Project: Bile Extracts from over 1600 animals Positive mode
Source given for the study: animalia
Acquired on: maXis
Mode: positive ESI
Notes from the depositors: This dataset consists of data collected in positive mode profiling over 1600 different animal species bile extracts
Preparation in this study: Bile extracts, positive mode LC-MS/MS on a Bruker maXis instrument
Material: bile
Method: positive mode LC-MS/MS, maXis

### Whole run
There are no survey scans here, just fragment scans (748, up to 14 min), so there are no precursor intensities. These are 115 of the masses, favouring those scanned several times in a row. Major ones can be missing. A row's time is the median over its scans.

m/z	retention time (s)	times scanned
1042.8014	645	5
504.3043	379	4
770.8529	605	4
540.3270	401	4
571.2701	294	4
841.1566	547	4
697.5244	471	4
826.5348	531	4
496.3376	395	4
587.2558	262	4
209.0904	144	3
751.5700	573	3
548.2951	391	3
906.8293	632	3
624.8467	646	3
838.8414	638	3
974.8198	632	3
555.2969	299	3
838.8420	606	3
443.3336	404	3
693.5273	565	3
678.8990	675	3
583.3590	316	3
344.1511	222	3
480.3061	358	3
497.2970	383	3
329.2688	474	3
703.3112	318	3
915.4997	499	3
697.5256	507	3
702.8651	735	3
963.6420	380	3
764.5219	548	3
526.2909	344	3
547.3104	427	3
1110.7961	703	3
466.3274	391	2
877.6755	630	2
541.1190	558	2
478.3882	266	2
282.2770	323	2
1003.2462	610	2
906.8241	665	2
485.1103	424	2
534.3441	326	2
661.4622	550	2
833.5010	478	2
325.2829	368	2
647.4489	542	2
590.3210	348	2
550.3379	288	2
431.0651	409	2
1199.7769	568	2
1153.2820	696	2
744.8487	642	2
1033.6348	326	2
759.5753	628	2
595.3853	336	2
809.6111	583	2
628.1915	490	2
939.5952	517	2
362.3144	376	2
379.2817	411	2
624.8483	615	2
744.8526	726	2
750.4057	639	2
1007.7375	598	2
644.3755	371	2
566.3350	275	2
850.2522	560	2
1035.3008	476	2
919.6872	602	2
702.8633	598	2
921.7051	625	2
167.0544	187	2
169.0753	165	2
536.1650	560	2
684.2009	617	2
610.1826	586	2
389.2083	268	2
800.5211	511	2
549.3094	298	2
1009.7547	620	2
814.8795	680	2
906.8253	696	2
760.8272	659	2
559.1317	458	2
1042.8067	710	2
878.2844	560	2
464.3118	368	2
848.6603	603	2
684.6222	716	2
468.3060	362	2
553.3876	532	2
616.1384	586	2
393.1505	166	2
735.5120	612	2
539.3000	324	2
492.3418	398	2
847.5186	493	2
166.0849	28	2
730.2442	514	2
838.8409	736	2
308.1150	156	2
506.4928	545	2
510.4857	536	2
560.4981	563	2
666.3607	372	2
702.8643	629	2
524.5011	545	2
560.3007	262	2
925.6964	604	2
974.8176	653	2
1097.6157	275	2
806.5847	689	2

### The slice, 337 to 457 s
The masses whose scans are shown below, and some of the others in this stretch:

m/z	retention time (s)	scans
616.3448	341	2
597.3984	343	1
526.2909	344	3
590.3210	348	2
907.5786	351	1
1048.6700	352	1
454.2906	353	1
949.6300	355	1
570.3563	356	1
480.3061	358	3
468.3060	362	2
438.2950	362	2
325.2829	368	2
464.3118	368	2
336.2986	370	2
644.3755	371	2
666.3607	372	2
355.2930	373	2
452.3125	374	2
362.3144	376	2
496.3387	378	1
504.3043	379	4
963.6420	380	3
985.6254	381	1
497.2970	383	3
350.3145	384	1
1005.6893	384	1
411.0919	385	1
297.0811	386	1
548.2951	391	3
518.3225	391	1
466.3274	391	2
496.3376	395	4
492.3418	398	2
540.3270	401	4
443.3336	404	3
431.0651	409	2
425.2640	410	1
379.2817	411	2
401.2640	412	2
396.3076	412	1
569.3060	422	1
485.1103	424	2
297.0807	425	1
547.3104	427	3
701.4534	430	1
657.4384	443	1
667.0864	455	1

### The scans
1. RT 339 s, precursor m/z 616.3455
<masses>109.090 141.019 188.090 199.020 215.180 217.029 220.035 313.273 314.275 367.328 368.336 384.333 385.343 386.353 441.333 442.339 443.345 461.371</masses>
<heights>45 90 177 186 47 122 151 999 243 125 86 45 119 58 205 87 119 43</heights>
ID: C27H55NO12P+; most likely C27H54NO12P as [M+H]+. No structure assigned. A better scan would help confirm this.
Possible structures for C27H54NO12P [M+H]+ (probability):
  CCCCCCCCCCCCCCCC(=O)OCC(O)COP(=O)(O)OCCNCC1(O)OCC(O)C(O)C1O: 0.18
  CCCCCCCCCCCCCCCC(=O)OC(CO)COP(=O)(O)OCCNCC1(O)OCC(O)C(O)C1O: 0.08
  other: 0.74
Assigned peaks:
  188.090: C8H14NO4+
  220.035: C7H11NO5P+
  313.273: C19H37O3+

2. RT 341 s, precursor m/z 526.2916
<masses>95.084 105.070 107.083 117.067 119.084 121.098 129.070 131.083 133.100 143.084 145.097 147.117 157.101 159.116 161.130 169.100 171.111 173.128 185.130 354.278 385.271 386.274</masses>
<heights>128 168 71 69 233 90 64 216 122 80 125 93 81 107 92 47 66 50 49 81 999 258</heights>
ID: LPE 22:6, C27H44NO7P, [M+H]+; lysophosphatidylethanolamine by its class-specific fragments.
Assigned peaks:
  95.084: C7H11+
  105.070: C8H9+
  119.084: C9H11+
  129.070: C10H9+
  133.100: C10H13+
  143.084: C11H11+
  147.117: C11H15+
  157.101: C12H13+
  159.116: C12H15+
  161.130: C12H17+
  169.100: C13H13+
  185.130: C14H17+
  354.278: C24H36NO+ (C3H9O6P lost)
  385.271: C25H37O3+ (C2H8NO4P lost)

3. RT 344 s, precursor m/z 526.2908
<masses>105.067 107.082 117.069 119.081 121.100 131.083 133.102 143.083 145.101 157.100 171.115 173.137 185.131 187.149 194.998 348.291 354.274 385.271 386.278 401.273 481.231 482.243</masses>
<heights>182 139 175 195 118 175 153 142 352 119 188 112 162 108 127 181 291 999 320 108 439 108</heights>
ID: Composition C27H45NO7P+; not identified further.
Assigned peaks:
  117.069: C9H9+
  121.100: C9H13+
  131.083: C10H11+
  145.101: C11H13+
  157.100: C12H13+
  171.115: C13H15+
  185.131: C14H17+
  385.271: C25H37O3+ (C2H8NO4P lost)
  386.278: C21H41NO3P+ (C6H4O4 lost)
  481.231: C25H38O7P+ (C2H7N lost)

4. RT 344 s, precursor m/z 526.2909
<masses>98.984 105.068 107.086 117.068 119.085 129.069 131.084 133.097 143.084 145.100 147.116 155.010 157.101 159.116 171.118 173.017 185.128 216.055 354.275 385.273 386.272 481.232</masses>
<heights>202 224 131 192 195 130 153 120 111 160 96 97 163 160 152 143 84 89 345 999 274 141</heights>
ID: lysophosphatidylethanolamine; LPE 22:6; C27H44NO7P; [M+H]+. The chain is known only by its carbons and double bonds.
Assigned peaks:
  98.984: H4O4P+
  105.068: C8H9+
  119.085: C9H11+
  129.069: C10H9+
  131.084: C10H11+
  143.084: C11H11+
  145.100: C11H13+
  147.116: C11H15+
  157.101: C12H13+
  159.116: C12H15+
  385.273: C25H37O3+ (C2H8NO4P lost)
  481.232: C25H38O7P+ (C2H7N lost)

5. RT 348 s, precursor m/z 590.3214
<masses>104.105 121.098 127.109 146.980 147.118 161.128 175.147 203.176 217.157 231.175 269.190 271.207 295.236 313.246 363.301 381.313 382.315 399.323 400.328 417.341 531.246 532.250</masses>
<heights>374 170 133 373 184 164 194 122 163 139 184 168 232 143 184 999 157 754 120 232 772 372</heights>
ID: Tentatively the lipid LPC 22:6 (C30H50NO7P, [M+Na]+). A better scan would help confirm this.
Assigned peaks:
  146.980: C2H5NaO4P+
  175.147: C13H19+
  269.190: C19H25O+
  313.246: C20H34NaO+
  531.246: C27H41NaO7P+ (C3H9N lost)

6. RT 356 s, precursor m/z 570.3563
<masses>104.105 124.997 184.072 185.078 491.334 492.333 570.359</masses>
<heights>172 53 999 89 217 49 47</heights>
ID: lysophosphatidylcholine; LPC 22:5; C30H52NO7P; [M+H]+.
Assigned peaks:
  104.105: C5H14NO+
  184.072: C5H15NO4P+

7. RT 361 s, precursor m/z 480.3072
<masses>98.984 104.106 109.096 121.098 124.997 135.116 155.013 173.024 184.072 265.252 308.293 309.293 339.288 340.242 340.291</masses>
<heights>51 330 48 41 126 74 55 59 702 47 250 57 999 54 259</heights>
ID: Composition C23H47NO7P+; not identified further.
Assigned peaks:
  98.984: H4O4P+
  104.106: C5H14NO+
  135.116: C10H15+
  184.072: C5H15NO4P+
  265.252: C18H33O+
  308.293: C20H38NO+ (C3H9O6P lost)
  339.288: C21H39O3+ (C2H8NO4P lost)

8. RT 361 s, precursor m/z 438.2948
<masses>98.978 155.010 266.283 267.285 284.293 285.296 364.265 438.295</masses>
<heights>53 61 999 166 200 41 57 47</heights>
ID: C21H45NO6P+; most likely C21H44NO6P as [M+H]+. No structure assigned.
Assigned peaks:
  155.010: C3H8O5P+
  266.283: C18H36N+ (C3H9O6P lost)
  284.293: C18H38NO+ (C3H7O5P lost)
  438.295: C21H45NO6P+ (precursor)

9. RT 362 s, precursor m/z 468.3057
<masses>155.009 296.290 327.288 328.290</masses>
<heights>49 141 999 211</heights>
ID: lysophosphatidylethanolamine; LPE 17:0; C22H46NO7P; [M+H]+.
Assigned peaks:
  155.009: C3H8O5P+
  296.290: C19H38NO+ (C3H9O6P lost)
  327.288: C20H39O3+ (C2H8NO4P lost)

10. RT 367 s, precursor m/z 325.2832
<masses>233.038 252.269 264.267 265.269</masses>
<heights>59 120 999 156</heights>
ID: Composition C19H37N2O2+; not identified further.
Assigned peaks:
  252.269: C17H34N+ (C2H3NO2 lost)
  264.267: C18H34N+ (CH3NO2 lost)

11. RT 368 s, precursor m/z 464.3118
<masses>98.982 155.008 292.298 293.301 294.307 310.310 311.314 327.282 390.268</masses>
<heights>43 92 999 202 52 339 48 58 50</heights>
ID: C23H47NO6P+; most likely C23H46NO6P as [M+H]+. No structure assigned.
Possible structures for C23H46NO6P [M+H]+ (probability):
  CCCCCC=CCC=CCCCCCCCCNCCOP(=O)(O)OCC(O)CO (in silico): 0.14
  other: 0.86
Assigned peaks:
  155.008: C3H8O5P+
  292.298: C20H38N+ (C3H9O6P lost)
  310.310: C20H40NO+ (C3H7O5P lost)

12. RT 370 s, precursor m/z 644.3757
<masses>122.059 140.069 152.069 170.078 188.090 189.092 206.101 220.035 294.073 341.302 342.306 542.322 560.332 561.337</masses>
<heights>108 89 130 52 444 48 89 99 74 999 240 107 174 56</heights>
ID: C29H59NO12P+; most likely C29H58NO12P as [M+H]+. No structure assigned.
Possible structures for C29H58NO12P [M+H]+ (probability):
  CCCCCCCCCCCCCCCCCC(=O)OCC(O)COP(=O)(O)OCCNCC1(O)OCC(O)C(O)C1O: 0.32
  CCCCCCCCCCCCCCCCCC(=O)OC(CO)COP(=O)(O)OCCNCC1(O)OCC(O)C(O)C1O: 0.17
  other: 0.51
Assigned peaks:
  122.059: C7H8NO+
  140.069: C7H10NO2+
  152.069: C8H10NO2+
  188.090: C8H14NO4+
  206.101: C8H16NO5+
  220.035: C7H11NO5P+
  341.302: C21H41O3+
  542.322: C28H49NO7P+
  560.332: C28H51NO8P+

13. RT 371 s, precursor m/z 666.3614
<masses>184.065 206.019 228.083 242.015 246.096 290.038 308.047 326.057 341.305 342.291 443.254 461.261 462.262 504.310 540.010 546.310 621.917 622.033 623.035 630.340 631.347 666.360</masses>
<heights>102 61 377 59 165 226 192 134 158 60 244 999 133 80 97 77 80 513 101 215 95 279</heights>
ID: Appears at about the same time as scan 12, and the two masses fit one molecule, C29H58NO12P, as [M+H]+ there and [M+Na]+ here. So this ion is probably C29H58NNaO12P+.
Possible structures for C29H58NO12P [M+Na]+ (probability):
  CCCCCCCCCCCCCCCCCC(=O)OCC(O)COP(=O)(O)OCCNCC1(O)OCC(O)C(O)C1O: 0.18
  CCCCCCCCCCCCCCCCCC(=O)OCC(O)COP(=O)(O)OCCNC1OC(CO)C(O)C(O)C1O (in silico): 0.13
  CCCCCCCCCCCCCCCCCC(=O)OC(CO)COP(=O)(O)OCCNCC1(O)OCC(O)C(O)C1O: 0.06
  CCCCCCCCCCCCCCCCCC(=O)OCC(O)COP(=O)(O)OCCNC(C=O)C(O)C(O)C(O)CO (in silico): 0.03
  other: 0.60
Assigned peaks:
  246.096: C10H16NO6+
  546.310: C25H50NNaO8P+ (C4H8O4 lost)
  666.360: C29H58NNaO12P+ (precursor)

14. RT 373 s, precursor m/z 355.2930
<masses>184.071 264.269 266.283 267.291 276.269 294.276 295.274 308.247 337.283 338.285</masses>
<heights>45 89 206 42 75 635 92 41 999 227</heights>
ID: Best ion formula, uncertain: C20H39N2O3+.
Assigned peaks:
  266.283: C18H36N+ (C2H3NO3 lost)
  276.269: C19H34N+ (CH5NO3 lost)
  294.276: C19H36NO+ (CH3NO2 lost)
  295.274: C18H35N2O+ (C2H4O2 lost)
  337.283: C20H37N2O2+ (H2O lost)

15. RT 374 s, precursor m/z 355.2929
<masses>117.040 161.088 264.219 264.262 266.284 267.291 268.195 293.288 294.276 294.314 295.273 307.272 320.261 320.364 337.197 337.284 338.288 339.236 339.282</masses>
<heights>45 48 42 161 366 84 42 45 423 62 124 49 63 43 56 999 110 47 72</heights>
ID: Best ion formula, uncertain: C20H39N2O3+.
Assigned peaks:
  266.284: C18H36N+ (C2H3NO3 lost)
  294.276: C19H36NO+ (CH3NO2 lost)
  295.273: C18H35N2O+ (C2H4O2 lost)
  307.272: C19H35N2O+ (CH4O2 lost)
  337.284: C20H37N2O2+ (H2O lost)

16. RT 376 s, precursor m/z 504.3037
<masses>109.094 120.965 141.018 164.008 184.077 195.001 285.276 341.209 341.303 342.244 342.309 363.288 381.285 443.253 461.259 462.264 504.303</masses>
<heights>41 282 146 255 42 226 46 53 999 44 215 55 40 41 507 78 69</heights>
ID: C23H48NO7P, [M+Na]+: LPE 18:0 or an isomer (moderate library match).
Assigned peaks:
  195.001: C3H9NaO6P+
  341.303: C21H41O3+ (C2H7NNaO4P lost)
  443.253: C21H41NaO6P+ (C2H7NO lost)
  461.259: C21H43NaO7P+ (C2H5N lost)
  504.303: C23H48NNaO7P+ (precursor)

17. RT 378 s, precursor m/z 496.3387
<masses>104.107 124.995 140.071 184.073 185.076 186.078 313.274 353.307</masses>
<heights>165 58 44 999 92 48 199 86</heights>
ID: [M+H]+ of LPC 16:0, C24H50NO7P (rule-based lipid annotation).
Assigned peaks:
  104.107: C5H14NO+
  184.073: C5H15NO4P+

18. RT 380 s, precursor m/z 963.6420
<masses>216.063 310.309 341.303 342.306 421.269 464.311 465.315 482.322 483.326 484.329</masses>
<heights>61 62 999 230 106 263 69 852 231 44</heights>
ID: Comes out with scan 16, and the two masses fit one molecule, C23H48NO7P, as [M+Na]+ there and [2M+H]+ here. That would make the ion C46H97N2O14P2+.
Assigned peaks:
  310.309: C20H40NO+

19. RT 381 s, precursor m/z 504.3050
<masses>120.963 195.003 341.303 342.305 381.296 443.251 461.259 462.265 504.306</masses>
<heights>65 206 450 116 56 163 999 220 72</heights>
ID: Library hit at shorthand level: LPE 18:0 | C23H48NO7P | [M+Na]+. The spectrum gives chain length, not branching or attachment site.
Assigned peaks:
  341.303: C21H41O3+ (C2H7NNaO4P lost)
  381.296: C21H42NaO4+ (C2H6NO3P lost)
  443.251: C21H41NaO6P+ (C2H7NO lost)
  461.259: C21H43NaO7P+ (C2H5N lost)
  504.306: C23H48NNaO7P+ (precursor)

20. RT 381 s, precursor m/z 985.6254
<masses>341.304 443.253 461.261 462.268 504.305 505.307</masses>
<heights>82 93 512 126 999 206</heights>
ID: Appears at about the same time as scan 19, and the two masses fit one molecule, C23H48NO7P, as [M+Na]+ there and [2M+Na]+ here. So this ion is probably C46H96N2NaO14P2+.

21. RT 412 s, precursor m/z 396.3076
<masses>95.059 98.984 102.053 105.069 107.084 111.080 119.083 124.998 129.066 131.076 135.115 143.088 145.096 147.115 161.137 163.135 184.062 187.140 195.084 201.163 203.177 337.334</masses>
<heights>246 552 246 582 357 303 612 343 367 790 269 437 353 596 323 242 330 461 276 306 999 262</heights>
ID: Best ion formula, uncertain: C23H42NO4+. Much of the strong signal is not assigned to this ion.

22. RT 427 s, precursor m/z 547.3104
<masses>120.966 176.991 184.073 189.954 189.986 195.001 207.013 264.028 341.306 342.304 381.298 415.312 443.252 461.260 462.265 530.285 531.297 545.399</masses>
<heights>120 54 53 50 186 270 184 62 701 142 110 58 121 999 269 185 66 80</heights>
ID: Precursor ion composition C23H44ClN8O5+; no structure assigned.
Assigned peaks:
  443.252: C20H36ClN6O3+ (C3H8N2O2 lost)
  461.260: C20H38ClN6O4+ (C3H6N2O lost)
  530.285: C23H41ClN7O5+ (NH3 lost)

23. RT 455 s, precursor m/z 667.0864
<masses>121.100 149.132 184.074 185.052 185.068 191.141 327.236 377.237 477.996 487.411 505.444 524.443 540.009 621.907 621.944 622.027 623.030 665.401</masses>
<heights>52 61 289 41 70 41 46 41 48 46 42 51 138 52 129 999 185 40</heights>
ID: Losses from the precursor: C2H7N to 622.027. Low-mass fragments fit 149.132 C11H17+.

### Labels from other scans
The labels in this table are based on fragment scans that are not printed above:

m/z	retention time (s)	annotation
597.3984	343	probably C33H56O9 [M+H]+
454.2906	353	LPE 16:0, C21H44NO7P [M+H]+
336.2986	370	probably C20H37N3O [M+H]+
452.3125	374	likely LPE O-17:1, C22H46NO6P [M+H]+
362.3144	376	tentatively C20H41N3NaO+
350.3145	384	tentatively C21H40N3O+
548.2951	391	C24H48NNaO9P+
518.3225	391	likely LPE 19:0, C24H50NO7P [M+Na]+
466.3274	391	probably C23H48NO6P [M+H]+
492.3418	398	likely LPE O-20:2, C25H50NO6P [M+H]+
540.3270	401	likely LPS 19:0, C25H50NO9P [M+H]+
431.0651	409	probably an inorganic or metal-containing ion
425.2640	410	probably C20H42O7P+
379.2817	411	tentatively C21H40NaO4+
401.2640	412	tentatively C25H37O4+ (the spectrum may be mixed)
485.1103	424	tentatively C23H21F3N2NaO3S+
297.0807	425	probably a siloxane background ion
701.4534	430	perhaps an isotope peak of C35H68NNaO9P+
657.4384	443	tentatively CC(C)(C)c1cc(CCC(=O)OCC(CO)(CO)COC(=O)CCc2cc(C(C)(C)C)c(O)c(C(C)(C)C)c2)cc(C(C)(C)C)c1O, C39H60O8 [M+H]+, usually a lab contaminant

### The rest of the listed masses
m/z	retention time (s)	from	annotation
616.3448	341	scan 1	probably C27H54NO12P [M+H]+
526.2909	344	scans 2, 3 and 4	LPE 22:6, C27H44NO7P [M+H]+
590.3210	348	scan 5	tentatively LPC 22:6, C30H50NO7P [M+Na]+
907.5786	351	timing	probably [2M+H]+ of the molecule that gives 454.2906 (LPE 16:0)
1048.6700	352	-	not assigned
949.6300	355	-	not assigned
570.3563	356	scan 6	LPC 22:5, C30H52NO7P [M+H]+
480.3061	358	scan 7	C23H47NO7P+
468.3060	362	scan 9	LPE 17:0, C22H46NO7P [M+H]+
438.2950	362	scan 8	probably C21H44NO6P [M+H]+
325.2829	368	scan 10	C19H37N2O2+
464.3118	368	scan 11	probably C23H46NO6P [M+H]+
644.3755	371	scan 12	probably C29H58NO12P [M+H]+
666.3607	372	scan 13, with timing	probably [M+Na]+ of the molecule that gives 644.3755 (C29H58NO12P)
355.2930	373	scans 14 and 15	tentatively C20H39N2O3+
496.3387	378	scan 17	LPC 16:0, C24H50NO7P [M+H]+
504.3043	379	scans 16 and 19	putatively LPE 18:0, C23H48NO7P [M+Na]+
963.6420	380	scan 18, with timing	probably [2M+H]+ of the molecule that gives 504.3043 (putatively LPE 18:0)
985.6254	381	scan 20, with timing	probably [2M+Na]+ of the molecule that gives 504.3043 (putatively LPE 18:0)
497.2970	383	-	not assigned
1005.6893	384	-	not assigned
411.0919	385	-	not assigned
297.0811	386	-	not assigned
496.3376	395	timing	probably [M+H]+ of the molecule that gives 518.3225 (likely LPE 19:0)
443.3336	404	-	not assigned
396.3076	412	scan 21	tentatively C23H42NO4+ (the spectrum may be mixed)
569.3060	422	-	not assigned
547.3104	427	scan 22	C23H44ClN8O5+
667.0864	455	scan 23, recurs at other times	not assigned (perhaps background, or a peak's tail)

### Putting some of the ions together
- At 353 s, 2 masses probably come from one molecule, LPE 16:0 (C21H44NO7P): 454.2906 [M+H]+ and 907.5786 [2M+H]+.
- At 371 s, 2 masses probably come from one molecule, C29H58NO12P: 644.3755 [M+H]+ and 666.3607 [M+Na]+.
- At 379 s, 3 masses probably come from one molecule, putatively LPE 18:0 (C23H48NO7P): 504.3043 [M+Na]+, 963.6420 [2M+H]+ and 985.6254 [2M+Na]+.
- At 391 s, 2 masses probably come from one molecule, likely LPE 19:0 (C24H50NO7P): 518.3225 [M+Na]+ and 496.3376 [M+H]+.